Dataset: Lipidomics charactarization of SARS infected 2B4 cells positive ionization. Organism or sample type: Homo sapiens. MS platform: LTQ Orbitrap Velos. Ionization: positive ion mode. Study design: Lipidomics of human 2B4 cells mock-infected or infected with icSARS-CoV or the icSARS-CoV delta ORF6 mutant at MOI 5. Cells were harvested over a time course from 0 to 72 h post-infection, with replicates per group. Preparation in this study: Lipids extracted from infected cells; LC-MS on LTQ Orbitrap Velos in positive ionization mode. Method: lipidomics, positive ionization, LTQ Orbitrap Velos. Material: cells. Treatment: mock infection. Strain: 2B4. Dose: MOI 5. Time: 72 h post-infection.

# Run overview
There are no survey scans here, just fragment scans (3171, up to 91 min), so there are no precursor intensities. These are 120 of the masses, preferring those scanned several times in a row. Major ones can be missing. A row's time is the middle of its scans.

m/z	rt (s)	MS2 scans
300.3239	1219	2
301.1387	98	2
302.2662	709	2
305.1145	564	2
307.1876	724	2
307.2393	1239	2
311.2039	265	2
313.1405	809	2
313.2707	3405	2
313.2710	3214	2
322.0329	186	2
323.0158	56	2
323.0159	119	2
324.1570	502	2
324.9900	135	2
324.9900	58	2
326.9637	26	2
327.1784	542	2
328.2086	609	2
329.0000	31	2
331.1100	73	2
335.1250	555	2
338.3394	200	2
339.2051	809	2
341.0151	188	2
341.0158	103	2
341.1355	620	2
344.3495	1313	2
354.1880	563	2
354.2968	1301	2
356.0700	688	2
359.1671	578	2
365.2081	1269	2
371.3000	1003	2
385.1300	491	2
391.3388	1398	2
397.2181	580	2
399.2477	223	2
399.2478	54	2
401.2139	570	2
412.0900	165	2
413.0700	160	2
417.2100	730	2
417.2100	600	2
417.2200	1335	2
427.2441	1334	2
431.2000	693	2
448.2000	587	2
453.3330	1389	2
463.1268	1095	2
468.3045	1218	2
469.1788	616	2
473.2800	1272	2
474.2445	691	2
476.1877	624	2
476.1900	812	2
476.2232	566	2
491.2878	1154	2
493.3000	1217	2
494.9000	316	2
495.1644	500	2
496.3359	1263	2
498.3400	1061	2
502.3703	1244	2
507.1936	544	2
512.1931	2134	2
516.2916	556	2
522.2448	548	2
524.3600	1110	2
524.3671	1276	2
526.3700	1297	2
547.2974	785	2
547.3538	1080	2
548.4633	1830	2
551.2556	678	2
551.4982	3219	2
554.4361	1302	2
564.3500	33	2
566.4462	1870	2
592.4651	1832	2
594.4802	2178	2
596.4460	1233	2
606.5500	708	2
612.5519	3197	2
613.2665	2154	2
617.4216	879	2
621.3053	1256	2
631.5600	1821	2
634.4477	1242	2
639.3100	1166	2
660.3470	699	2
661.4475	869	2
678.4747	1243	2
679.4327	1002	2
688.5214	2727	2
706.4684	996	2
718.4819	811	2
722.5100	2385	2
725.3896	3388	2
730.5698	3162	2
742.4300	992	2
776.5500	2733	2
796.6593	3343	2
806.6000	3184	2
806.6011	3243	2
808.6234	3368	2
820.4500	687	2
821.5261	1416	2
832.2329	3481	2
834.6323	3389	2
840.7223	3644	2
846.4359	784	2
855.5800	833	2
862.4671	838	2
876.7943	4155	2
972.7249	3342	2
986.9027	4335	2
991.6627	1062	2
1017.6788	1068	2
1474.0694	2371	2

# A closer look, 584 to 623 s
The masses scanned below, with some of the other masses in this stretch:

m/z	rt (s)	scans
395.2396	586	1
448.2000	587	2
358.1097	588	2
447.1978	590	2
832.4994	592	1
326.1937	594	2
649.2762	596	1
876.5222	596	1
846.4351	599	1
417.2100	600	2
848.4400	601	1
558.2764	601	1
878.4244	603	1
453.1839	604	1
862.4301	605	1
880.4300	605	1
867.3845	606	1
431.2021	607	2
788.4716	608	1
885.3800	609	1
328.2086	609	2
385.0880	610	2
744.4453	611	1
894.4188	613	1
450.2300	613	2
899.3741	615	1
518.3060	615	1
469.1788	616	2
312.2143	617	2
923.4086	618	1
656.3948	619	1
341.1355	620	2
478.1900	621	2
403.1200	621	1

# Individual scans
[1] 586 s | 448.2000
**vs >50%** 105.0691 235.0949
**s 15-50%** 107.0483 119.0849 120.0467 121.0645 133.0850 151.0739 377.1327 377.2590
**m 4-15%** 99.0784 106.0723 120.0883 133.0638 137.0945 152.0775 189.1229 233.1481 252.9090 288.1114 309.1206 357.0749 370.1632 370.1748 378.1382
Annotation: Ion formula probably C24H31O8+. What was isolated is the M+1 isotope of that ion. Estimated probability 0.75.

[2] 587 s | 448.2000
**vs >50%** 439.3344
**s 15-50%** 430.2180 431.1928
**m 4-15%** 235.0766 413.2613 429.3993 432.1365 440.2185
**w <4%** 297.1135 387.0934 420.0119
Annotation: Ion formula probably C24H31O8+. What was isolated is the M+1 isotope of that ion.

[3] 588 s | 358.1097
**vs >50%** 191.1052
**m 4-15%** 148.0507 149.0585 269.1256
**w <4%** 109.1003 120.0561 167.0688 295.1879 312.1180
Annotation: Ranked ion formulas (unconfirmed): C15H20NO9+ 0.37. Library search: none.

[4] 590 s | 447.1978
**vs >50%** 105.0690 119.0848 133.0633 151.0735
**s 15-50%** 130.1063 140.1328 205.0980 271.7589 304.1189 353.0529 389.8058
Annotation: The ion is C24H31O8+. Estimated probability 0.97.
Peak assignments:
151.0735 C9H11O2+
133.0633 C9H9O+
119.0848 C9H11+
105.0690 C8H9+

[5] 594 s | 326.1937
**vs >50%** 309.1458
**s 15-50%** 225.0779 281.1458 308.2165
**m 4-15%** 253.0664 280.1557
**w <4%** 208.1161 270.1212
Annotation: The ion is C17H28NO5+. A better scan would help confirm this. Much of the strong signal is not assigned to this ion.

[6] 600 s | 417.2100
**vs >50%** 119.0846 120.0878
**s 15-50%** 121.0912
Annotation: Small ions: 119.0846 C9H11+. Ranked ion formulas (unconfirmed): C21H29N4O5+ 0.16. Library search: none.

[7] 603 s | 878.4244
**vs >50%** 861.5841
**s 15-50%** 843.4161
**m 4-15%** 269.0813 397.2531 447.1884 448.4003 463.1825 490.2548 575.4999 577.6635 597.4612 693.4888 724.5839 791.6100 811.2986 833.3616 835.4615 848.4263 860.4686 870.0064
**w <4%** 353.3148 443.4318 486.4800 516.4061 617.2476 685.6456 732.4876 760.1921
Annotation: Ion formula probably C48H64NO14+. This ion alone may not settle the call. Much of the strong signal is not assigned to this ion.

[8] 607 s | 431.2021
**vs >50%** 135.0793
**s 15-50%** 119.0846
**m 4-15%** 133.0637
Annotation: Small ions: 135.0793 C9H11O+, 119.0846 C9H11+. Formula: undetermined. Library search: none.

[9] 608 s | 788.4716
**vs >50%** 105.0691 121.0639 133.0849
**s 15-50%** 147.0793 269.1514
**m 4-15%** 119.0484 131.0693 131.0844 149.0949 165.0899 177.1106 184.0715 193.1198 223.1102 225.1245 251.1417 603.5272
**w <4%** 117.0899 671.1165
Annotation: Ion C40H70NO14+, likely [M+NH4]+ of C40H66O14; structure open. Estimated probability 0.80.
Peak assignments:
269.1514 C18H21O2+
251.1417 C18H19O+
223.1102 C16H15O+
177.1106 C8H17O4+
165.0899 C10H13O2+
149.0949 C10H13O+
147.0793 C10H11O+
133.0849 C6H13O3+
131.0844 C10H11+
131.0693 C6H11O3+
121.0639 C8H9O+
119.0484 C8H7O+
105.0691 C8H9+

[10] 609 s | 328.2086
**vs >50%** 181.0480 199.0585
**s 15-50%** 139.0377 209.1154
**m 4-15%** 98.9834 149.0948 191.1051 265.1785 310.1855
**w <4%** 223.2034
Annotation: Ion C17H30NO5+, likely [M+NH4]+ of C17H26O5; structure open. Estimated probability 0.86.
Peak assignments:
265.1785 C16H25O3+
209.1154 C12H17O3+
199.0585 C9H11O5+
149.0948 C10H13O+
139.0377 C7H7O3+

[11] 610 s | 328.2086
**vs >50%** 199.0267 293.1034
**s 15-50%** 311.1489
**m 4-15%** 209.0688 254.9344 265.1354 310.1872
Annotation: The ion is C17H30NO5+. A better scan would help confirm this. Much of the strong signal is not assigned to this ion.

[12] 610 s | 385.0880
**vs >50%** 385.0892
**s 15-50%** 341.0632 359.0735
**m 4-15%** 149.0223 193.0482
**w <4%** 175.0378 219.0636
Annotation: [M+H]+ of C20H16O8; a weak lead is O=C1OCCOC(=O)c2ccc(cc2)C(=O)OCCOC(=O)c2ccc1cc2 or something close to it. Estimated probability 0.52.
Possible structures for C20H16O8 [M+H]+ (probability):
O=C1OCCOC(=O)c2ccc(cc2)C(=O)OCCOC(=O)c2ccc1cc2 0.40
O=C1OCCOC(=O)c2cccc(c2)C(=O)OCCOC(=O)c2cccc1c2 0.05
not listed 0.55
Peak assignments:
385.0892 precursor
359.0735 C18H15O8+
341.0632 C18H13O7+
219.0636 C12H11O4+
193.0482 C10H9O4+
175.0378 C10H7O3+
149.0223 C8H5O3+

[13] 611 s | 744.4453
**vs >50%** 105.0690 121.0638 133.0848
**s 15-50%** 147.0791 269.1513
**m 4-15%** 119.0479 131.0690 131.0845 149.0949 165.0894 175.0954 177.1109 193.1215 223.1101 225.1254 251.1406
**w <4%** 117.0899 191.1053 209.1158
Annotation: Ion C38H66NO13+, likely [M+NH4]+ of C38H62O13; structure open. Estimated probability 0.86.
Possible structures for C38H62O13 [M+NH4]+ (probability):
OCCOCCOCCOCCOCCOCCOCCOCCOCCOCCOCCOCCOc1ccc(CCc2ccccc2)cc1 (in silico) 0.09
CC(c1ccccc1)c1ccc(OCCOCCOCCOCCOCCOCCOCCOCCOCCOCCOCCOCCO)cc1 (in silico) 0.04
OCCOCCOCCOCCOCCOCCOCCOCCOCCOCCOCCOCCOc1ccccc1CCc1ccccc1 (in silico) 0.03
not listed 0.84
Peak assignments:
269.1513 C18H21O2+
251.1406 C18H19O+
225.1254 C16H17O+
223.1101 C16H15O+
193.1215 C12H17O2+
177.1109 C8H17O4+
175.0954 C8H15O4+
165.0894 C10H13O2+
149.0949 C10H13O+
147.0791 C10H11O+
133.0848 C6H13O3+
131.0845 C10H11+
131.0690 C6H11O3+
121.0638 C8H9O+
119.0479 C8H7O+
105.0690 C8H9+

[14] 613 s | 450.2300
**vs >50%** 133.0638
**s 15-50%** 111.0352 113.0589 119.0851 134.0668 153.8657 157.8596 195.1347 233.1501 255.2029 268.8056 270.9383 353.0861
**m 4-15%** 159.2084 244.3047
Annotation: Small ions: 119.0851 C9H11+, 113.0589 C6H9O2+. Formula: undetermined. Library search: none.

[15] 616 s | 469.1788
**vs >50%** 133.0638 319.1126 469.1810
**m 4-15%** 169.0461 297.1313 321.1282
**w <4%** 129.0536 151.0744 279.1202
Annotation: Ion C24H30NaO8+, likely [M+Na]+ of C24H30O8; structure open. Estimated probability 0.83.
Peak assignments:
469.1810 precursor
321.1282 C15H22NaO6+
319.1126 C15H20NaO6+
297.1313 C15H21O6+
279.1202 C15H19O5+
169.0461 C6H10NaO4+
133.0638 C9H9O+

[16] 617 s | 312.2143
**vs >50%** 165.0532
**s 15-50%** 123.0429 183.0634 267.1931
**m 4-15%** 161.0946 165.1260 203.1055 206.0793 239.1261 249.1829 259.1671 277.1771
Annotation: Ion C17H30NO4+, likely [M+NH4]+ of C17H26O4; structure open. Estimated probability 0.87.
Peak assignments:
277.1771 C17H25O3+
267.1931 C16H27O3+
259.1671 C17H23O2+
249.1829 C16H25O2+
239.1261 C13H19O4+
183.0634 C9H11O4+
165.1260 C11H17O+
165.0532 C9H9O3+
161.0946 C11H13O+
123.0429 C7H7O2+

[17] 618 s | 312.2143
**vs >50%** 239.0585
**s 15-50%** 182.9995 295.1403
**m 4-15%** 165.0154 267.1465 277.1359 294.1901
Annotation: The ion is C17H30NO4+. A better scan would help confirm this. Much of the strong signal is not assigned to this ion.

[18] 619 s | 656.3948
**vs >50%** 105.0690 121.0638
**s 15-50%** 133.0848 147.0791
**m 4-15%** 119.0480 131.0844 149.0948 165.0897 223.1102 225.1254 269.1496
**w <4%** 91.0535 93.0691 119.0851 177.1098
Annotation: Ion C34H58NO11+, likely [M+NH4]+ of C34H54O11; structure open. Estimated probability 0.93.
Possible structures for C34H54O11 [M+NH4]+ (probability):
CC(c1ccccc1)c1ccc(OCCOCCOCCOCCOCCOCCOCCOCCOCCOCCO)cc1 (in silico) 0.08
CC(c1ccccc1)c1ccccc1OCCOCCOCCOCCOCCOCCOCCOCCOCCOCCO (in silico) 0.03
not listed 0.89
Peak assignments:
225.1254 C16H17O+
223.1102 C16H15O+
165.0897 C10H13O2+
149.0948 C10H13O+
147.0791 C10H11O+
133.0848 C6H13O3+
131.0844 C10H11+
121.0638 C8H9O+
119.0480 C8H7O+
105.0690 C8H9+

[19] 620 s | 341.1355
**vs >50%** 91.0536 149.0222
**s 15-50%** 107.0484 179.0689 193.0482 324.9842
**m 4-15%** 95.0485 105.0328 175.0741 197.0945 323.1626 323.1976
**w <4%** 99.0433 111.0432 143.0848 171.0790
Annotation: Ion C20H21O5+, likely [M+H]+ of C20H20O5; structure open. Estimated probability 0.95.
Peak assignments:
197.0945 C14H13O+
193.0482 C10H9O4+
179.0689 C10H11O3+
175.0741 C11H11O2+
149.0222 C8H5O3+
107.0484 C7H7O+
105.0328 C7H5O+
95.0485 C6H7O+
91.0536 C7H7+

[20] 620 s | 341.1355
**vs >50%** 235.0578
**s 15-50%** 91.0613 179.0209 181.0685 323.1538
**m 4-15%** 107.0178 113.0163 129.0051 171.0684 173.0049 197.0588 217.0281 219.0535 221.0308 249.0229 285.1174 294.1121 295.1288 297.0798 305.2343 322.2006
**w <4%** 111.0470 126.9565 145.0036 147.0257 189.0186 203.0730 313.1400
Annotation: Ion formula probably C20H21O5+.

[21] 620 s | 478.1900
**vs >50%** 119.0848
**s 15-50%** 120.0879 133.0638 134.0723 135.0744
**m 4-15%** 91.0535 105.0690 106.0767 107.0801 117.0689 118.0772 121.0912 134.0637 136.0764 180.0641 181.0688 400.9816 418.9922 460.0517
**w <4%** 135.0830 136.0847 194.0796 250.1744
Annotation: Small ions: 119.0848 C9H11+, 117.0689 C9H9+, 105.0690 C8H9+, 91.0535 C7H7+. Formula: undetermined. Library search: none.

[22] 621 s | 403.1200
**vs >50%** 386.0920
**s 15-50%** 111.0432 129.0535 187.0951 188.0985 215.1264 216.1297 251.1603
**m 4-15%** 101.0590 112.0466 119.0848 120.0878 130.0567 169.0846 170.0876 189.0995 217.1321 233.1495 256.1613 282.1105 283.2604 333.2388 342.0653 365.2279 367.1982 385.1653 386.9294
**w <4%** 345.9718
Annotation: Small ions: 129.0535 C6H9O3+, 119.0848 C9H11+, 111.0432 C6H7O2+. Ranked ion formulas (unconfirmed): C17H22F2N2O5P+ 0.20. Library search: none.

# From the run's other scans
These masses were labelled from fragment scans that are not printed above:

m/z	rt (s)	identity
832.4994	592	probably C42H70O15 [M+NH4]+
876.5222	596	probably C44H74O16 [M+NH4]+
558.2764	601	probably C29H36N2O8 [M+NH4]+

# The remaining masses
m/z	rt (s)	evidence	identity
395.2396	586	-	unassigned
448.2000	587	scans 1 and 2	perhaps an isotope peak of C24H31O8+
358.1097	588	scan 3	unassigned
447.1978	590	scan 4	C24H31O8+
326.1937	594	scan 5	probably C17H28NO5+ (the spectrum may be mixed)
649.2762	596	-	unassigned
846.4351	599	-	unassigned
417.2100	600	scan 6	unassigned
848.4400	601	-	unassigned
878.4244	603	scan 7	tentatively C48H64NO14+ (the spectrum may be mixed)
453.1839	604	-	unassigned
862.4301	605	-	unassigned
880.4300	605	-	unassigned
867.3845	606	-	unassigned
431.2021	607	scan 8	unassigned
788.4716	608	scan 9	probably C40H66O14 [M+NH4]+
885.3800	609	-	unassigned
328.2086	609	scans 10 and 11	probably C17H26O5 [M+NH4]+
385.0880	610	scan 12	tentatively O=C1OCCOC(=O)c2ccc(cc2)C(=O)OCCOC(=O)c2ccc1cc2 or an isomer, C20H16O8 [M+H]+, usually a lab contaminant
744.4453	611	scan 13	probably C38H62O13 [M+NH4]+
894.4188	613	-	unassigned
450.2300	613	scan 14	unassigned
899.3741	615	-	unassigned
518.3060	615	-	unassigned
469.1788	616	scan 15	probably C24H30O8 [M+Na]+
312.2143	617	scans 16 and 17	probably C17H26O4 [M+NH4]+
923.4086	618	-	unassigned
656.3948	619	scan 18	probably C34H54O11 [M+NH4]+
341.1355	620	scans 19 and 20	probably C20H20O5 [M+H]+
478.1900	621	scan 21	unassigned
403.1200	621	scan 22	unassigned